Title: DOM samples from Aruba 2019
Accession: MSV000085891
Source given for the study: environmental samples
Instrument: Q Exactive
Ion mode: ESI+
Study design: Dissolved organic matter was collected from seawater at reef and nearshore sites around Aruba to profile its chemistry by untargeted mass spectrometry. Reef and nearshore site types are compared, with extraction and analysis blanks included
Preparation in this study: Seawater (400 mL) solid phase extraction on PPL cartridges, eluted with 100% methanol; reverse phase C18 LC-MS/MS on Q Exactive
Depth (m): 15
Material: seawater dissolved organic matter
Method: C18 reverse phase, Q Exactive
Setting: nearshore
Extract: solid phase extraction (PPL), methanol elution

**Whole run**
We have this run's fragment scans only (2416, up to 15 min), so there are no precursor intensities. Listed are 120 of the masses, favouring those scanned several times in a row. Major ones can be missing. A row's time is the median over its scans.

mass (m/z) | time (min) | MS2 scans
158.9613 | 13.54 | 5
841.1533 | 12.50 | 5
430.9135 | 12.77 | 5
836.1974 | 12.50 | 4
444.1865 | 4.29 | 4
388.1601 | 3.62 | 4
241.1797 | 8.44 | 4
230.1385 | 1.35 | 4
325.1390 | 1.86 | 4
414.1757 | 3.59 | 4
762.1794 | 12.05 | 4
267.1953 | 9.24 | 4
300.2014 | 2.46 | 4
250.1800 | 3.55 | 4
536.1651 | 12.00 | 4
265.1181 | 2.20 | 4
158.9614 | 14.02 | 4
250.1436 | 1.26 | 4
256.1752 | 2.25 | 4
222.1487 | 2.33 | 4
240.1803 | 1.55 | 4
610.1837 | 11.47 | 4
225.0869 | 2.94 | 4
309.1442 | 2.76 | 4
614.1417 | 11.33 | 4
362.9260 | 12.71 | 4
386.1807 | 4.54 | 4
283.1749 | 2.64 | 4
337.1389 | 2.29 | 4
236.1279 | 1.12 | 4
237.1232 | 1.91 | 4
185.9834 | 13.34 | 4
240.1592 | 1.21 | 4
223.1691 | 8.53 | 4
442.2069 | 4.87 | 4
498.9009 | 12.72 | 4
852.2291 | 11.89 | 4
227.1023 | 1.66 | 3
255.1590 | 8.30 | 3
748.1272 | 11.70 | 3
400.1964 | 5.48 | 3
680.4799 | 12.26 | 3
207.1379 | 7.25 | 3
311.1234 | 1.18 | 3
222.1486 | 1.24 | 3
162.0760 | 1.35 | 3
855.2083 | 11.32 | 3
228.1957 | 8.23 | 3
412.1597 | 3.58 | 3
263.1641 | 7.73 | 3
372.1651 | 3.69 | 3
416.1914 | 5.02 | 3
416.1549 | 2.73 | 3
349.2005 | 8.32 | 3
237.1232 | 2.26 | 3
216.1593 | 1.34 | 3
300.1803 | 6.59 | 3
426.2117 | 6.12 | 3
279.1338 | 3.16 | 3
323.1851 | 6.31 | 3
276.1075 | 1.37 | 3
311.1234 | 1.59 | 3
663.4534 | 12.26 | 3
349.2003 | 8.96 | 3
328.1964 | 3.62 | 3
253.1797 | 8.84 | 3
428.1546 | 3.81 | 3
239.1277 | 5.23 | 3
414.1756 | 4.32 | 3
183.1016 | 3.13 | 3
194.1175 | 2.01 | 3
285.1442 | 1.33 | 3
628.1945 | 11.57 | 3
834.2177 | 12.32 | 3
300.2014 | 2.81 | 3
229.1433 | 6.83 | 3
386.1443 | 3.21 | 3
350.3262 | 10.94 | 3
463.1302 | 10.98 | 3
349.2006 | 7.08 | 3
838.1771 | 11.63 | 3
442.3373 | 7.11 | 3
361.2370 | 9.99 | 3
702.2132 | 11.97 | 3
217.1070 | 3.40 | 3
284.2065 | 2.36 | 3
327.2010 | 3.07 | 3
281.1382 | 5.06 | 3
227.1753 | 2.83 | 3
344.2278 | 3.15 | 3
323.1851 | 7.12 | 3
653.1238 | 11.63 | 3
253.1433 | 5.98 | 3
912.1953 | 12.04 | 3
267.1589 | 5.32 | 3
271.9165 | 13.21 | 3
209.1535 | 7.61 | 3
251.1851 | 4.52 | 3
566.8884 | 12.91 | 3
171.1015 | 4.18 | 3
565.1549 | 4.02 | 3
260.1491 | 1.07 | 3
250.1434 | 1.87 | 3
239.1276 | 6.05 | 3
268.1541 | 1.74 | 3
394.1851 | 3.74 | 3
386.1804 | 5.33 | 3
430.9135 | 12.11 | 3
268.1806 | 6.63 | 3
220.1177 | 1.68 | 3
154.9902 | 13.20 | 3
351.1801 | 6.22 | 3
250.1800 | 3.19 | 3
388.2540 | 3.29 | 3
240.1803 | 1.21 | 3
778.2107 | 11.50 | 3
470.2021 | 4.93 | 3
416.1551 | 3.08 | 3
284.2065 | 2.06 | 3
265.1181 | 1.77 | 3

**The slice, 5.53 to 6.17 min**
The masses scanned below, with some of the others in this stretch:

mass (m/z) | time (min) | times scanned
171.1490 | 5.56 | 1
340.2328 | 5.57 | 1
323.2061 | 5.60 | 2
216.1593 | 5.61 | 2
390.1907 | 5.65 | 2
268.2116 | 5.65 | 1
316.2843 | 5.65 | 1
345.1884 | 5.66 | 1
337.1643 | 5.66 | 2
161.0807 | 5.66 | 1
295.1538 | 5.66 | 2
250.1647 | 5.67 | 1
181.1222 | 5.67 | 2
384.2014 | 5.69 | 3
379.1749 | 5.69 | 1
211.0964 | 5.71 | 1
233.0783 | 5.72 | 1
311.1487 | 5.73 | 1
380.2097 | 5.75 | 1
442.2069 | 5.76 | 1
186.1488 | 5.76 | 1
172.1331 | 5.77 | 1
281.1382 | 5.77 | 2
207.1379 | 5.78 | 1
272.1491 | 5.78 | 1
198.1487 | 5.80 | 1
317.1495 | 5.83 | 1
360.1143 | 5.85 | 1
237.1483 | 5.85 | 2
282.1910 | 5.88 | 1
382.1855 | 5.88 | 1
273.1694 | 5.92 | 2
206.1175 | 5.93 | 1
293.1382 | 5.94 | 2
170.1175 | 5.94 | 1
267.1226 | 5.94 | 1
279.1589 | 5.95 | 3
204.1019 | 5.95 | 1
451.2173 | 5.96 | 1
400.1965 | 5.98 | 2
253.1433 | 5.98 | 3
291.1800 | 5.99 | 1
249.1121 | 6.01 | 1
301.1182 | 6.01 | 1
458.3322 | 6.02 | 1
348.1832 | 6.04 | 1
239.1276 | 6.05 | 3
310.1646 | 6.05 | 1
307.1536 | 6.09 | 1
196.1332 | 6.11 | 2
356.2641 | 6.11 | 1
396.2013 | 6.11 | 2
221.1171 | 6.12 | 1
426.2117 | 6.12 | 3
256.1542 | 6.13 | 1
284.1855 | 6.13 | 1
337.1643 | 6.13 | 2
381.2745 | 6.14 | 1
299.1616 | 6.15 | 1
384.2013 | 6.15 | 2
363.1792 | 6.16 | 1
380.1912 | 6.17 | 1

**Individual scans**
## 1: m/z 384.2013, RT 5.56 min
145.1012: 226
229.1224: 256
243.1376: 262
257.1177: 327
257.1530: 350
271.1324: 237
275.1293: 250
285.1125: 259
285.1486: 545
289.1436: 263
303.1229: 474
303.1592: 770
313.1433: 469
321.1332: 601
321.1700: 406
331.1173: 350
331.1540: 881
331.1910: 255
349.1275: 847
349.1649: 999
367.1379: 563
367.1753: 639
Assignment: C19H30NO7+; most likely C19H26O7 as [M+NH4]+. No structure assigned.
Annotated peaks: 145.1012 C11H13+ | 243.1376 C16H19O2+ | 257.1177 C16H17O3+ | 271.1324 C17H19O3+ | 285.1125 C17H17O4+ | 285.1486 C18H21O3+ | 289.1436 C17H21O4+ | 303.1229 C17H19O5+ | 303.1592 C18H23O4+ | 313.1433 C19H21O4+ | 321.1332 C17H21O6+ | 321.1700 C18H25O5+ (loss of CH5NO2) | 331.1540 C19H23O5+ (loss of 2 H2O + NH3) | 349.1649 C19H25O6+ (loss of H2O + NH3) | 367.1753 C19H27O7+ (loss of NH3)

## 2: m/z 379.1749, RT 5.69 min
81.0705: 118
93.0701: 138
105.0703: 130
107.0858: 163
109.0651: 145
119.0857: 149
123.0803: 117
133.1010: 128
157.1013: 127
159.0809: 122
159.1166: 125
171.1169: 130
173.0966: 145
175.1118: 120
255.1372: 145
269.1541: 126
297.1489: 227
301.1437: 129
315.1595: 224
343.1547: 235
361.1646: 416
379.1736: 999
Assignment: C20H27O7+; most likely C20H26O7 as [M+H]+. No structure assigned.
Annotated peaks: 81.0705 C6H9+ | 93.0701 C7H9+ | 105.0703 C8H9+ | 107.0858 C8H11+ | 109.0651 C7H9O+ | 119.0857 C9H11+ | 123.0803 C8H11O+ | 133.1010 C10H13+ | 157.1013 C12H13+ | 159.0809 C11H11O+ | 159.1166 C12H15+ | 171.1169 C13H15+ | 173.0966 C12H13O+ | 175.1118 C12H15O+ | 269.1541 C18H21O2+ (loss of C2H6O5) | 297.1489 C19H21O3+ | 301.1437 C18H21O4+ (loss of C2H6O3) | 315.1595 C19H23O4+ (loss of CH2O2 + H2O) | 343.1547 C20H23O5+ (loss of 2 H2O) | 361.1646 C20H25O6+ (loss of H2O) | 379.1736 precursor

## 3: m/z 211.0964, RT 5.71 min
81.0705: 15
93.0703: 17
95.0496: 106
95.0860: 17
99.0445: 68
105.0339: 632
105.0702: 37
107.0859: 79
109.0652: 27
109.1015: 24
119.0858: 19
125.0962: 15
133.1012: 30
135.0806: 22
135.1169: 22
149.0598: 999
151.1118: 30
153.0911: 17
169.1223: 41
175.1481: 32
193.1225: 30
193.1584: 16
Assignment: C11H15O4+; most likely C11H14O4 as [M+H]+. No structure assigned. Class: Benzene and substituted derivatives.
Annotated peaks: 95.0496 C6H7O+ (loss of C5H8O3) | 99.0445 C5H7O2+ (loss of C6H8O2) | 105.0339 C7H5O+ (loss of C4H10O3) | 107.0859 C8H11+ (loss of C3H4O4) | 149.0598 C9H9O2+ (loss of C2H6O2)
Structure candidates for C11H14O4 [M+H]+, most likely first: 2-(2-Hydroxyethoxy)ethyl benzoate, O=C(OCCOCCO)c1ccccc1, p=37% | something else, p=63%

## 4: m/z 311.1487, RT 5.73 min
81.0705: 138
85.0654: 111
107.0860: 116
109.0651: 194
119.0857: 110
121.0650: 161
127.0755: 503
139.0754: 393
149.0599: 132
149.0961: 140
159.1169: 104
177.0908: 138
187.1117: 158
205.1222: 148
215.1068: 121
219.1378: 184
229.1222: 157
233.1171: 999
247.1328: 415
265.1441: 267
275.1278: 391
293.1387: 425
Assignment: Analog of Verrucarol (CC1=CC2OC3CC(O)C(C)(C2(CO)CC1)C31CO1); mass difference +43.9898, +CO2. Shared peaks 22, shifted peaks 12. Ion C16H23O6+, neutral C16H22O6. The link is tentative.
Annotated peaks: 81.0705 C6H9+ | 107.0860 C8H11+ | 109.0651 C7H9O+ | 119.0857 C9H11+ (loss of C7H12O6) | 121.0650 C8H9O+ (loss of C8H14O5) | 127.0755 C7H11O2+ (loss of C9H12O4) | 139.0754 C8H11O2+ (loss of C8H12O4) | 149.0599 C9H9O2+ (loss of C7H14O4) | 159.1169 C12H15+ (loss of C4H8O6) | 177.0908 C11H13O2+ (loss of C5H10O4) | 187.1117 C13H15O+ (loss of C3H8O5) | 205.1222 C13H17O2+ (loss of C3H6O4) | 215.1068 C14H15O2+ | 219.1378 C14H19O2+ (loss of C2H4O4) | 229.1222 C15H17O2+ | 233.1171 C14H17O3+ (loss of C2H6O3) | 247.1328 C15H19O3+ (loss of CH2O2 + H2O) | 275.1278 C16H19O4+ (loss of 2 H2O) | 293.1387 C16H21O5+ (loss of H2O)

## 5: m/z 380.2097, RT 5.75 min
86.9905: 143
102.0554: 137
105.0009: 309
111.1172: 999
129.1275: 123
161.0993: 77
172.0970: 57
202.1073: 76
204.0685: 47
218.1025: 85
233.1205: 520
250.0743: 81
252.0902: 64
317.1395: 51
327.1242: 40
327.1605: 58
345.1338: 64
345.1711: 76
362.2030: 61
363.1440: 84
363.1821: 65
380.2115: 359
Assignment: Ion formula probably C17H34NO6S+.
Annotated peaks: 86.9905 C3H3OS+ | 102.0554 C4H8NO2+ | 105.0009 C3H5O2S+ | 111.1172 C8H15+ | 129.1275 C8H17O+ | 161.0993 C8H17OS+ | 172.0970 C8H14NO3+ | 202.1073 C9H16NO4+ (loss of C8H18O2S) | 204.0685 C8H14NO3S+ (loss of C9H20O3) | 218.1025 C9H16NO5+ (loss of C8H18OS) | 233.1205 C11H21O3S+ (loss of C6H13NO3) | 250.0743 C9H16NO5S+ (loss of C8H18O) | 252.0902 C9H18NO5S+ (loss of C8H16O) | 380.2115 precursor

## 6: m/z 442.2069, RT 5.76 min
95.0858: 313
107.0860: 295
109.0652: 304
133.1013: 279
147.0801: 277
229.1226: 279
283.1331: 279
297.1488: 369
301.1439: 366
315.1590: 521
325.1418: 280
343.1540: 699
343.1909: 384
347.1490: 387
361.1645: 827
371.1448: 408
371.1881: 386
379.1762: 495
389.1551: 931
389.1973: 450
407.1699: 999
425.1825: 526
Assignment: C21H32NO9+; most likely C21H28O9 as [M+NH4]+. No structure assigned.
Annotated peaks: 95.0858 C7H11+ | 107.0860 C8H11+ | 109.0652 C7H9O+ | 133.1013 C10H13+ | 147.0801 C10H11O+ | 229.1226 C15H17O2+ | 283.1331 C18H19O3+ | 297.1488 C19H21O3+ | 301.1439 C18H21O4+ | 315.1590 C19H23O4+ | 343.1540 C20H23O5+ | 347.1490 C19H23O6+ | 361.1645 C20H25O6+ | 379.1762 C20H27O7+ (loss of CH5NO2) | 407.1699 C21H27O8+ (loss of H2O + NH3) | 425.1825 C21H29O9+ (loss of NH3)

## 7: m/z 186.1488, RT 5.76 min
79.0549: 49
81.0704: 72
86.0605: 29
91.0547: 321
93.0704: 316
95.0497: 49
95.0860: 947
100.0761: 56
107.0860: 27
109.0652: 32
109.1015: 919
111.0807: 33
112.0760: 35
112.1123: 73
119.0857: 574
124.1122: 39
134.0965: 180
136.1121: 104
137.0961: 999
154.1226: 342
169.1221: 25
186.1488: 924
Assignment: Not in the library, but it fragments like gabapentin (NCC1(CC(=O)O)CCCCC1) offset by +14.0157 = +CH2. (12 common, 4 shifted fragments) So [M+H]+ of C10H19NO2. Suggests one more CH2 (methylated form or homolog). Treat the relationship as a lead only.
Annotated peaks: 79.0549 C6H7+ | 81.0704 C6H9+ (loss of C4H11NO2) | 91.0547 C7H7+ | 93.0704 C7H9+ | 95.0860 C7H11+ (loss of C3H9NO2) | 107.0860 C8H11+ | 109.1015 C8H13+ (loss of C2H7NO2) | 112.1123 C7H14N+ (loss of C3H6O2) | 119.0857 C9H11+ | 124.1122 C8H14N+ (loss of C2H6O2) | 136.1121 C9H14N+ | 137.0961 C9H13O+ | 154.1226 C9H16NO+ (loss of CH4O) | 186.1488 precursor

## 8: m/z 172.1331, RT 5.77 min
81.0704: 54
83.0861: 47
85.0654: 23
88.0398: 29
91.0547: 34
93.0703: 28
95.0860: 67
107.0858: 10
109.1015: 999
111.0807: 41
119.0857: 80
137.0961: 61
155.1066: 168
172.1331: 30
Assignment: C9H18NO2+; most likely C9H14O2 as [M+NH4]+. No structure assigned.
Annotated peaks: 81.0704 C6H9+ (loss of C3H9NO2) | 83.0861 C6H11+ (loss of C3H7NO2) | 95.0860 C7H11+ (loss of C2H7NO2) | 109.1015 C8H13+ (loss of CH5NO2) | 111.0807 C7H11O+ (loss of C2H7NO) | 119.0857 C9H11+ (loss of 2 H2O + NH3) | 137.0961 C9H13O+ (loss of H2O + NH3) | 155.1066 C9H15O2+ (loss of NH3) | 172.1331 precursor

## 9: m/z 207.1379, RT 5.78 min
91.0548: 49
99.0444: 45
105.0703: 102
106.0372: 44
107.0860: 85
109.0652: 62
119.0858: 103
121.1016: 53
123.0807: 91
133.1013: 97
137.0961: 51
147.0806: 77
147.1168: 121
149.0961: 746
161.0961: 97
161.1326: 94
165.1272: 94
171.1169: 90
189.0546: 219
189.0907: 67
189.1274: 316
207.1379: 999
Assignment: Ion formula C13H19O2+; adduct and structure open.
Annotated peaks: 91.0548 C7H7+ (loss of C6H12O2) | 99.0444 C5H7O2+ (loss of C8H12) | 105.0703 C8H9+ (loss of C5H10O2) | 107.0860 C8H11+ (loss of C5H8O2) | 109.0652 C7H9O+ (loss of C6H10O) | 119.0858 C9H11+ (loss of C4H8O2) | 121.1016 C9H13+ (loss of C4H6O2) | 123.0807 C8H11O+ (loss of C5H8O) | 133.1013 C10H13+ (loss of C3H6O2) | 137.0961 C9H13O+ (loss of C4H6O) | 147.0806 C10H11O+ (loss of C3H8O) | 147.1168 C11H15+ (loss of C2H4O2) | 149.0961 C10H13O+ (loss of C3H6O) | 161.0961 C11H13O+ (loss of C2H6O) | 161.1326 C12H17+ (loss of CH2O2) | 165.1272 C11H17O+ (loss of C2H2O) | 171.1169 C13H15+ (loss of 2 H2O) | 189.1274 C13H17O+ (loss of H2O) | 207.1379 precursor

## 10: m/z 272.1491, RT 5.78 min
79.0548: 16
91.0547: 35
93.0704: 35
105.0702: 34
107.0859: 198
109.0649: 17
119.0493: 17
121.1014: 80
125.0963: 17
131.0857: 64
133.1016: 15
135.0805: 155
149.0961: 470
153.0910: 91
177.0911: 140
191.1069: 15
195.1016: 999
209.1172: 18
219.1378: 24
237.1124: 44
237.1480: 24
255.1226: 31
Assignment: Ion formula C13H22NO5+; adduct and structure open.
Annotated peaks: 107.0859 C8H11+ (loss of C5H11NO5) | 121.1014 C9H13+ (loss of C4H9NO5) | 131.0857 C10H11+ | 135.0805 C9H11O+ (loss of C4H11NO4) | 149.0961 C10H13O+ (loss of C3H9NO4) | 153.0910 C9H13O2+ (loss of C4H9NO3) | 177.0911 C11H13O2+ | 195.1016 C11H15O3+ (loss of C2H7NO2) | 237.1124 C13H17O4+ (loss of H2O + NH3)

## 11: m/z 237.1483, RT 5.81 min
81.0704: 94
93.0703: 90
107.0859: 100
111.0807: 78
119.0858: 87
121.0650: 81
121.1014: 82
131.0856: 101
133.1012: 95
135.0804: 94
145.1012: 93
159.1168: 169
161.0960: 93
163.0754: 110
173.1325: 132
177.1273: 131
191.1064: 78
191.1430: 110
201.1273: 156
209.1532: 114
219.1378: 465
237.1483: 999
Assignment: Ion formula C14H21O3+; adduct and structure open.
Annotated peaks: 81.0704 C6H9+ (loss of C8H12O3) | 93.0703 C7H9+ (loss of C7H12O3) | 107.0859 C8H11+ (loss of C6H10O3) | 111.0807 C7H11O+ (loss of C7H10O2) | 119.0858 C9H11+ (loss of C5H10O3) | 121.0650 C8H9O+ (loss of C6H12O2) | 121.1014 C9H13+ (loss of C5H8O3) | 131.0856 C10H11+ (loss of C4H10O3) | 133.1012 C10H13+ (loss of C4H8O3) | 135.0804 C9H11O+ (loss of C5H10O2) | 145.1012 C11H13+ (loss of C3H8O3) | 159.1168 C12H15+ (loss of C2H6O3) | 161.0960 C11H13O+ (loss of C3H8O2) | 163.0754 C10H11O2+ (loss of C4H10O) | 173.1325 C13H17+ (loss of CH2O2 + H2O) | 177.1273 C12H17O+ (loss of C2H4O2) | 191.1064 C12H15O2+ (loss of C2H6O) | 191.1430 C13H19O+ (loss of CH2O2) | 201.1273 C14H17O+ (loss of 2 H2O) | 209.1532 C13H21O2+ (loss of CO) | 219.1378 C14H19O2+ (loss of H2O) | 237.1483 precursor

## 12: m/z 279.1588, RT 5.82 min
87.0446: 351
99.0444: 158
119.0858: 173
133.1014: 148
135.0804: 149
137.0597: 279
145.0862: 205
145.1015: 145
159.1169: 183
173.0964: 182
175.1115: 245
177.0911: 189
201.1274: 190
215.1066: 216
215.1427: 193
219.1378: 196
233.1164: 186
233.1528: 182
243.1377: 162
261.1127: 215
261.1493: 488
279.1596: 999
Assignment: Ion formula C16H23O4+; adduct and structure open.
Annotated peaks: 87.0446 C4H7O2+ (loss of C12H16O2) | 99.0444 C5H7O2+ (loss of C11H16O2) | 119.0858 C9H11+ (loss of C7H12O4) | 133.1014 C10H13+ (loss of C6H10O4) | 135.0804 C9H11O+ (loss of C7H12O3) | 137.0597 C8H9O2+ (loss of C8H14O2) | 145.0862 C7H13O3+ (loss of C9H10O) | 145.1015 C11H13+ (loss of C5H10O4) | 159.1169 C12H15+ (loss of C4H8O4) | 173.0964 C12H13O+ (loss of C4H10O3) | 175.1115 C12H15O+ (loss of C4H8O3) | 177.0911 C11H13O2+ (loss of C5H10O2) | 201.1274 C14H17O+ (loss of C2H6O3) | 215.1066 C14H15O2+ | 215.1427 C15H19O+ (loss of CH2O2 + H2O) | 219.1378 C14H19O2+ (loss of C2H4O2) | 243.1377 C16H19O2+ (loss of 2 H2O) | 261.1493 C16H21O3+ (loss of H2O) | 279.1596 precursor

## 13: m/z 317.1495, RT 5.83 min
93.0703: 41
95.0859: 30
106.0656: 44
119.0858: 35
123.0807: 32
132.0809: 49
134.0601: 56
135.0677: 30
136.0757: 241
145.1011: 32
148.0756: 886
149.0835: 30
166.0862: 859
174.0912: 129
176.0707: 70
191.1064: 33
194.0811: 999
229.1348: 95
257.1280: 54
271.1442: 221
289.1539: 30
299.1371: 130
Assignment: Ion formula C17H21N2O4+; adduct and structure open.
Annotated peaks: 93.0703 C7H9+ | 106.0656 C7H8N+ | 132.0809 C9H10N+ (loss of C8H11NO4) | 134.0601 C8H8NO+ (loss of C9H13NO3) | 136.0757 C8H10NO+ (loss of C9H11NO3) | 148.0756 C9H10NO+ (loss of C8H11NO3) | 166.0862 C9H12NO2+ (loss of C8H9NO2) | 174.0912 C11H12NO+ (loss of C6H9NO3) | 176.0707 C10H10NO2+ (loss of C7H11NO2) | 194.0811 C10H12NO3+ (loss of C7H9NO) | 229.1348 C14H17N2O+ (loss of C3H4O3) | 257.1280 C15H17N2O2+ (loss of C2H4O2) | 271.1442 C16H19N2O2+ (loss of CH2O2)

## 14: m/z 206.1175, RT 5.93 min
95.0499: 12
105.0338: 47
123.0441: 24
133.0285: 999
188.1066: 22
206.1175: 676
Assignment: Ion formula C12H16NO2+; adduct and structure open. Class: Benzene and substituted derivatives.
Annotated peaks: 105.0338 C7H5O+ (loss of C5H11NO) | 133.0285 C8H5O2+ (loss of C4H11N) | 206.1175 precursor

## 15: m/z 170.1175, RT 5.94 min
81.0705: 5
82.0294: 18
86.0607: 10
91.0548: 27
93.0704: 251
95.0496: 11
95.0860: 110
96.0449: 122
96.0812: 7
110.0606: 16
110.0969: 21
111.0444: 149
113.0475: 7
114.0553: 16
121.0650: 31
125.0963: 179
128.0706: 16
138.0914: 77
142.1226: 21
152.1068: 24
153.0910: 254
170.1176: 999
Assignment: Ion formula C9H16NO2+; adduct and structure open.
Annotated peaks: 82.0294 C4H4NO+ (loss of C5H12O) | 91.0548 C7H7+ | 93.0704 C7H9+ (loss of C2H7NO2) | 95.0496 C6H7O+ (loss of C3H9NO) | 95.0860 C7H11+ (loss of C2H5NO2) | 96.0449 C5H6NO+ (loss of C4H10O) | 110.0606 C6H8NO+ (loss of C3H8O) | 110.0969 C7H12N+ (loss of C2H4O2) | 111.0444 C6H7O2+ (loss of C3H9N) | 114.0553 C5H8NO2+ (loss of C4H8) | 121.0650 C8H9O+ | 125.0963 C8H13O+ (loss of CH3NO) | 128.0706 C6H10NO2+ (loss of C3H6) | 138.0914 C8H12NO+ (loss of CH4O) | 142.1226 C8H16NO+ (loss of CO) | 152.1068 C9H14NO+ (loss of H2O) | 153.0910 C9H13O2+ (loss of NH3) | 170.1176 precursor

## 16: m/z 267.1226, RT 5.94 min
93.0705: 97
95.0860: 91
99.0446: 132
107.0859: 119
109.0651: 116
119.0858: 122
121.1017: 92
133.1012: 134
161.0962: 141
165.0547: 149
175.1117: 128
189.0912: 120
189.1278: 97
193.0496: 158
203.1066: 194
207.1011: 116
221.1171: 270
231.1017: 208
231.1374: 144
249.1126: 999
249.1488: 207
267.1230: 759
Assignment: Ion formula C14H19O5+; adduct and structure open.
Annotated peaks: 93.0705 C7H9+ (loss of C7H10O5) | 95.0860 C7H11+ (loss of C7H8O5) | 99.0446 C5H7O2+ (loss of C9H12O3) | 107.0859 C8H11+ (loss of C6H8O5) | 109.0651 C7H9O+ (loss of C7H10O4) | 119.0858 C9H11+ (loss of C5H8O5) | 121.1017 C9H13+ (loss of C5H6O5) | 133.1012 C10H13+ (loss of C4H6O5) | 161.0962 C11H13O+ (loss of C3H6O4) | 165.0547 C9H9O3+ (loss of C5H10O2) | 175.1117 C12H15O+ (loss of C2H4O4) | 189.0912 C12H13O2+ (loss of C2H6O3) | 189.1278 C13H17O+ (loss of CH2O4) | 193.0496 C10H9O4+ (loss of C4H10O) | 203.1066 C13H15O2+ (loss of CH2O2 + H2O) | 207.1011 C12H15O3+ (loss of C2H4O2) | 221.1171 C13H17O3+ (loss of CH2O2) | 231.1017 C14H15O3+ (loss of 2 H2O) | 249.1126 C14H17O4+ (loss of H2O) | 267.1230 precursor

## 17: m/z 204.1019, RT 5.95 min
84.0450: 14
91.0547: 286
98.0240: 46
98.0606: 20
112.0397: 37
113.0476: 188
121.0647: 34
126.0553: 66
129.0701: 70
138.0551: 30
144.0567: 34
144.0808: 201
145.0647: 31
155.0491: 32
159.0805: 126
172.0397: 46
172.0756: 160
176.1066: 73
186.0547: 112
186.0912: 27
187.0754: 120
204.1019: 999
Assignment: Ion formula C12H14NO2+; adduct and structure open.
Annotated peaks: 84.0450 C4H6NO+ (loss of C8H8O) | 91.0547 C7H7+ (loss of C5H7NO2) | 98.0240 C4H4NO2+ (loss of C8H10) | 98.0606 C5H8NO+ (loss of C7H6O) | 112.0397 C5H6NO2+ (loss of C7H8) | 121.0647 C8H9O+ (loss of C4H5NO) | 126.0553 C6H8NO2+ (loss of C6H6) | 129.0701 C10H9+ (loss of C2H5NO2) | 138.0551 C7H8NO2+ (loss of C5H6) | 144.0567 C10H8O+• | 144.0808 C10H10N+ (loss of C2H4O2) | 145.0647 C10H9O+ (loss of C2H5NO) | 155.0491 C11H7O+ | 159.0805 C11H11O+ (loss of CH3NO) | 172.0756 C11H10NO+ (loss of CH4O) | 176.1066 C11H14NO+ (loss of CO) | 186.0912 C12H12NO+ (loss of H2O) | 187.0754 C12H11O2+ (loss of NH3) | 204.1019 precursor

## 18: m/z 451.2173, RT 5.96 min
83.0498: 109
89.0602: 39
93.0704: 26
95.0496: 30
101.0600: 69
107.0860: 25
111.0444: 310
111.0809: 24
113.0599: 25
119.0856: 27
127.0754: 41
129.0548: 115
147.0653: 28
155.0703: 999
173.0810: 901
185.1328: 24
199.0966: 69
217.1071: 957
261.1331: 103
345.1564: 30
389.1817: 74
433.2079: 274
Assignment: C20H35O11+; most likely C20H34O11 as [M+H]+. No structure assigned. Class: Carboxylic acids and derivatives.
Annotated peaks: 83.0498 C5H7O+ | 101.0600 C5H9O2+ | 111.0444 C6H7O2+ | 127.0754 C7H11O2+ | 129.0548 C6H9O3+ | 155.0703 C8H11O3+ | 173.0810 C8H13O4+ | 199.0966 C10H15O4+ | 217.1071 C10H17O5+ | 261.1331 C12H21O6+ (loss of C8H14O5) | 389.1817 C18H29O9+ (loss of C2H6O2) | 433.2079 C20H33O10+ (loss of H2O)
Structure candidates for C20H34O11 [M+H]+, most likely first: O=C(O)CCCCC(=O)OCCOCCOC(=O)CCCCC(=O)OCCOCCO (in silico), p=8% | O=C(CCCCC(=O)OCCOCCOC(=O)CCCCC(=O)OCCO)OCCO (in silico), p=6% | something else, p=86%

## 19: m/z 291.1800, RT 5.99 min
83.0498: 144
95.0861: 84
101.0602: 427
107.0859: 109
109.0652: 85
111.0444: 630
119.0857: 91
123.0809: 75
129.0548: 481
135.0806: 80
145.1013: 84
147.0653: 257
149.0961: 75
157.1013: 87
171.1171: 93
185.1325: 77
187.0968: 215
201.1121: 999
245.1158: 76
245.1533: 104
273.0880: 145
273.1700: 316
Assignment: C14H27O6+; most likely C14H26O6 as [M+H]+. No structure assigned.
Annotated peaks: 83.0498 C5H7O+ | 95.0861 C7H11+ (loss of C7H16O6) | 101.0602 C5H9O2+ (loss of C9H18O4) | 107.0859 C8H11+ | 109.0652 C7H9O+ | 111.0444 C6H7O2+ | 119.0857 C9H11+ | 123.0809 C8H11O+ | 129.0548 C6H9O3+ (loss of C8H18O3) | 135.0806 C9H11O+ | 145.1013 C11H13+ | 147.0653 C6H11O4+ (loss of C8H16O2) | 149.0961 C10H13O+ | 157.1013 C12H13+ | 171.1171 C13H15+ | 187.0968 C9H15O4+ (loss of C5H12O2) | 201.1121 C10H17O4+ (loss of C4H10O2) | 273.1700 C14H25O5+ (loss of H2O)

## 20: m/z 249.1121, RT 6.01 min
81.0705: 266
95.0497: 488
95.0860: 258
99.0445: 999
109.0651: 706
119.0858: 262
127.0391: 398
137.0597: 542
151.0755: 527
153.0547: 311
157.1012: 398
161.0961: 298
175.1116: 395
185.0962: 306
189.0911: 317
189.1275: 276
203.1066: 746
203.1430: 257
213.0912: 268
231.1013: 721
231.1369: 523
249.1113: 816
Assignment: Ion formula C14H17O4+; adduct and structure open.
Annotated peaks: 81.0705 C6H9+ (loss of C8H8O4) | 95.0497 C6H7O+ (loss of C8H10O3) | 95.0860 C7H11+ (loss of C7H6O4) | 99.0445 C5H7O2+ (loss of C9H10O2) | 109.0651 C7H9O+ (loss of C7H8O3) | 119.0858 C9H11+ (loss of C5H6O4) | 127.0391 C6H7O3+ (loss of C8H10O) | 137.0597 C8H9O2+ (loss of C6H8O2) | 151.0755 C9H11O2+ (loss of C5H6O2) | 153.0547 C8H9O3+ (loss of C6H8O) | 157.1012 C12H13+ (loss of C2H4O4) | 161.0961 C11H13O+ (loss of C3H4O3) | 175.1116 C12H15O+ (loss of C2H2O3) | 185.0962 C13H13O+ (loss of CH2O2 + H2O) | 189.0911 C12H13O2+ (loss of C2H4O2) | 203.1066 C13H15O2+ (loss of CH2O2) | 213.0912 C14H13O2+ (loss of 2 H2O) | 231.1013 C14H15O3+ (loss of H2O) | 249.1113 precursor

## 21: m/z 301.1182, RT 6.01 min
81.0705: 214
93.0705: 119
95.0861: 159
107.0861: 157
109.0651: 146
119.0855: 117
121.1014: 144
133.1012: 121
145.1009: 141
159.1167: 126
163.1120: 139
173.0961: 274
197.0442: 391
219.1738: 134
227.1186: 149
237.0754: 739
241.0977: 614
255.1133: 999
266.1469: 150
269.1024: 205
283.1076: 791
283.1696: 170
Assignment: Ion formula C16H17N2O4+; adduct and structure open.
Annotated peaks: 81.0705 C6H9+ | 93.0705 C7H9+ | 95.0861 C7H11+ | 107.0861 C8H11+ (loss of C8H6N2O4) | 109.0651 C7H9O+ (loss of C9H8N2O3) | 119.0855 C9H11+ (loss of C7H6N2O4) | 121.1014 C9H13+ (loss of C7H4N2O4) | 133.1012 C10H13+ (loss of C6H4N2O4) | 145.1009 C11H13+ (loss of C5H4N2O4) | 159.1167 C12H15+ (loss of C4H2N2O4) | 173.0961 C12H13O+ (loss of C4H4N2O3) | 227.1186 C14H15N2O+ (loss of C2H2O3) | 241.0977 C14H13N2O2+ (loss of C2H4O2) | 255.1133 C15H15N2O2+ (loss of CH2O2) | 283.1076 C16H15N2O3+ (loss of H2O)

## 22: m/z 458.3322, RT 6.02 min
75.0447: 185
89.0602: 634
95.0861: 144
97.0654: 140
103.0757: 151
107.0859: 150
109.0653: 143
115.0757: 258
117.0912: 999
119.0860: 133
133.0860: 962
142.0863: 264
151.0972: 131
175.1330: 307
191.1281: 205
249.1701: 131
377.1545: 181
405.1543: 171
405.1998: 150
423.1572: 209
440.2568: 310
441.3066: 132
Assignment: Ion formula C21H48NO9+; adduct and structure open.
Annotated peaks: 75.0447 C3H7O2+ | 89.0602 C4H9O2+ | 95.0861 C7H11+ | 97.0654 C6H9O+ | 103.0757 C5H11O2+ | 107.0859 C8H11+ | 109.0653 C7H9O+ | 115.0757 C6H11O2+ | 117.0912 C6H13O2+ | 119.0860 C9H11+ | 133.0860 C6H13O3+ | 151.0972 C6H15O4+ | 175.1330 C9H19O3+ | 191.1281 C9H19O4+ | 249.1701 C12H25O5+ | 441.3066 C21H45O9+ (loss of NH3)

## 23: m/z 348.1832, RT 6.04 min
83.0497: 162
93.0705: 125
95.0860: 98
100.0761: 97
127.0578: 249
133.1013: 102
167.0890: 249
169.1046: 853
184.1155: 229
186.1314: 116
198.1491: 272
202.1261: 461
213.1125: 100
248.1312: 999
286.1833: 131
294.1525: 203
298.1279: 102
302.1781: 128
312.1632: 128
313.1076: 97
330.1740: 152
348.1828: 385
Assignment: C16H30NO5S+; most likely C16H29NO5S as [M+H]+. No structure assigned. Class: Carboxylic acids and derivatives.
Annotated peaks: 83.0497 C5H7O+ | 93.0705 C7H9+ | 95.0860 C7H11+ | 100.0761 C5H10NO+ | 127.0578 C7H11S+ | 133.1013 C10H13+ | 167.0890 C10H15S+ (loss of C6H15NO5) | 169.1046 C10H17S+ (loss of C6H13NO5) | 184.1155 C10H18NS+ (loss of C6H12O5) | 186.1314 C10H20NS+ (loss of C6H10O5) | 198.1491 C11H20NO2+ (loss of C5H10O3S) | 202.1261 C10H20NOS+ (loss of C6H10O4) | 213.1125 C11H17O4+ (loss of C5H13NOS) | 248.1312 C11H22NO3S+ (loss of C5H8O2) | 286.1833 C15H28NO2S+ (loss of CH2O3) | 294.1525 C16H24NO2S+ (loss of 3 H2O) | 302.1781 C15H28NO3S+ (loss of CH2O2) | 312.1632 C16H26NO3S+ (loss of 2 H2O) | 330.1740 C16H28NO4S+ (loss of H2O) | 348.1828 precursor

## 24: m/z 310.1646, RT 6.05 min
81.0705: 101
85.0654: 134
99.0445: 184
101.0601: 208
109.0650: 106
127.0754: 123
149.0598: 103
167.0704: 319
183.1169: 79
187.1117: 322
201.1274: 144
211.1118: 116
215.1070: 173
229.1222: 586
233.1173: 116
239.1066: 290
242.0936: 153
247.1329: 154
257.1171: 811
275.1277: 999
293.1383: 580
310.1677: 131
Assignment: C16H24NO5+; most likely C16H20O5 as [M+NH4]+. No structure assigned.
Annotated peaks: 81.0705 C6H9+ | 85.0654 C5H9O+ | 99.0445 C5H7O2+ | 101.0601 C5H9O2+ | 109.0650 C7H9O+ | 127.0754 C7H11O2+ (loss of C9H13NO3) | 149.0598 C9H9O2+ (loss of C7H15NO3) | 167.0704 C9H11O3+ (loss of C7H13NO2) | 183.1169 C14H15+ | 187.1117 C13H15O+ (loss of C3H9NO4) | 201.1274 C14H17O+ (loss of C2H7NO4) | 211.1118 C15H15O+ | 215.1070 C14H15O2+ | 229.1222 C15H17O2+ | 233.1173 C14H17O3+ (loss of C2H7NO2) | 239.1066 C16H15O2+ | 242.0936 C15H14O3+• | 247.1329 C15H19O3+ (loss of CH5NO2) | 257.1171 C16H17O3+ (loss of 2 H2O + NH3) | 275.1277 C16H19O4+ (loss of H2O + NH3) | 293.1383 C16H21O5+ (loss of NH3) | 310.1677 precursor

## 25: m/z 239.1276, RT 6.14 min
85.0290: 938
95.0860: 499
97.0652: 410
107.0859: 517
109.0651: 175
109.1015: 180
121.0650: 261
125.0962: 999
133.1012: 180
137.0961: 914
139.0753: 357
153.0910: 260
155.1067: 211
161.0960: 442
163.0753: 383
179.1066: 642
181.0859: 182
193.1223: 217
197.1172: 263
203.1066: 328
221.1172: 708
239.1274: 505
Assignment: Ion formula C13H19O4+; adduct and structure open.
Annotated peaks: 85.0290 C4H5O2+ (loss of C9H14O2) | 95.0860 C7H11+ (loss of C6H8O4) | 97.0652 C6H9O+ (loss of C7H10O3) | 107.0859 C8H11+ (loss of C5H8O4) | 109.0651 C7H9O+ (loss of C6H10O3) | 109.1015 C8H13+ (loss of C5H6O4) | 121.0650 C8H9O+ (loss of C5H10O3) | 125.0962 C8H13O+ (loss of C5H6O3) | 133.1012 C10H13+ (loss of C3H6O4) | 137.0961 C9H13O+ (loss of C4H6O3) | 139.0753 C8H11O2+ (loss of C5H8O2) | 153.0910 C9H13O2+ (loss of C4H6O2) | 155.1067 C9H15O2+ (loss of C4H4O2) | 161.0960 C11H13O+ (loss of C2H6O3) | 163.0753 C10H11O2+ (loss of C3H8O2) | 179.1066 C11H15O2+ (loss of C2H4O2) | 181.0859 C10H13O3+ (loss of C3H6O) | 193.1223 C12H17O2+ (loss of CH2O2) | 197.1172 C11H17O3+ (loss of C2H2O) | 203.1066 C13H15O2+ (loss of 2 H2O) | 221.1172 C13H17O3+ (loss of H2O) | 239.1274 precursor

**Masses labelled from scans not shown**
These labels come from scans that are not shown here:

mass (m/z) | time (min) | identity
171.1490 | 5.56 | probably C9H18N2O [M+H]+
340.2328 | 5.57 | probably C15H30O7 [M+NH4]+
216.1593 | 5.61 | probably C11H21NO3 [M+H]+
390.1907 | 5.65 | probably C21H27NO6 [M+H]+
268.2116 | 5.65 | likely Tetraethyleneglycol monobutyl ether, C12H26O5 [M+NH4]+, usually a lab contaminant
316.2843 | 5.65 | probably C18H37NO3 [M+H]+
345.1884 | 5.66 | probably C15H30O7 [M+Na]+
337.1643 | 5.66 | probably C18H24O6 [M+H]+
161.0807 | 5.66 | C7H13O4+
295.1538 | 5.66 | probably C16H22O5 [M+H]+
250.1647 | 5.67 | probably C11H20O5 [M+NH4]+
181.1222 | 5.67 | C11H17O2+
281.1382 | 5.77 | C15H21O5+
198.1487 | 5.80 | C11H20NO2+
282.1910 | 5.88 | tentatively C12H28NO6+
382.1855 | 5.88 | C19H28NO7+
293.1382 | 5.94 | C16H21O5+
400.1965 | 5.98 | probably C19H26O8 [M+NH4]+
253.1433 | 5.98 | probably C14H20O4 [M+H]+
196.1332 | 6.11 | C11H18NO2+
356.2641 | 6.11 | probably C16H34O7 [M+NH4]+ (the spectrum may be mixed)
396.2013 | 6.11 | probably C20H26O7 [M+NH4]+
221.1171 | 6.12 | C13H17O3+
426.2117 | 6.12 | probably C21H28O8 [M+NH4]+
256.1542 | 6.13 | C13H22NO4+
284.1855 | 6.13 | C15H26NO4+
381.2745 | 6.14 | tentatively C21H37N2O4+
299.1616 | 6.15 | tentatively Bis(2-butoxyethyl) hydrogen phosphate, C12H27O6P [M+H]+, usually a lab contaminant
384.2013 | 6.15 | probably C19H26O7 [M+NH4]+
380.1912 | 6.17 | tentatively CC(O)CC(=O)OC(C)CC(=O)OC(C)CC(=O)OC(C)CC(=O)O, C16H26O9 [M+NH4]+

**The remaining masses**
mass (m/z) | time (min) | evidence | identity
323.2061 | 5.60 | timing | probably [M+H]+ of the molecule that gives 340.2328 (C15H30O7)
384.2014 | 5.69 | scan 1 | probably C19H26O7 [M+NH4]+
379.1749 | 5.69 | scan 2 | probably C20H26O7 [M+H]+
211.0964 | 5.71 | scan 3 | probably C11H14O4 [M+H]+
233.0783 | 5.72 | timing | probably [M+Na]+ of the molecule that gives 211.0964 (C11H14O4)
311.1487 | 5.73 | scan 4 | C16H23O6+
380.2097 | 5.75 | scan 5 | tentatively C17H34NO6S+
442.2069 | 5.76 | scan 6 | probably C21H28O9 [M+NH4]+
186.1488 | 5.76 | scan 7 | probably C10H19NO2 [M+H]+
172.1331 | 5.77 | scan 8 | probably C9H14O2 [M+NH4]+
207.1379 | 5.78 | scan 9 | C13H19O2+
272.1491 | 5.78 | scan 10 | C13H22NO5+
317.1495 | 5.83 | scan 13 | C17H21N2O4+
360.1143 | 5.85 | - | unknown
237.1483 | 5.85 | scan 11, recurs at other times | C14H21O3+ (perhaps background, or a peak's tail)
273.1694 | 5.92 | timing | probably [M+H-H2O]+ of the molecule that gives 291.1800 (C14H26O6)
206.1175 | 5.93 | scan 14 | C12H16NO2+
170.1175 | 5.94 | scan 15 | C9H16NO2+
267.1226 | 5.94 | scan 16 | C14H19O5+
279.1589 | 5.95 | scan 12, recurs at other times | C16H23O4+ (perhaps background, or a peak's tail)
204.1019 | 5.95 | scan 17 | C12H14NO2+
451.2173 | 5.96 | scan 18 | probably C20H34O11 [M+H]+
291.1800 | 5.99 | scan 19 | probably C14H26O6 [M+H]+
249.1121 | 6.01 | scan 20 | C14H17O4+
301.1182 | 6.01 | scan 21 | C16H17N2O4+
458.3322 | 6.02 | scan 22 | C21H48NO9+
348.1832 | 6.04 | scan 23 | probably C16H29NO5S [M+H]+
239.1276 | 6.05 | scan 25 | C13H19O4+
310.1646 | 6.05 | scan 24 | probably C16H20O5 [M+NH4]+
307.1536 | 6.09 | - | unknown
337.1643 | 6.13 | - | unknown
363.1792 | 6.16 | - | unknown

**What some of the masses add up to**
- At 5.57 min, 2 masses probably come from one molecule, C15H30O7: 340.2328 [M+NH4]+ and 323.2061 [M+H]+.
- At 5.71 min, 2 masses probably come from one molecule, C11H14O4: 211.0964 [M+H]+ and 233.0783 [M+Na]+.
- At 5.99 min, 2 masses probably come from one molecule, C14H26O6: 291.1800 [M+H]+ and 273.1694 [M+H-H2O]+.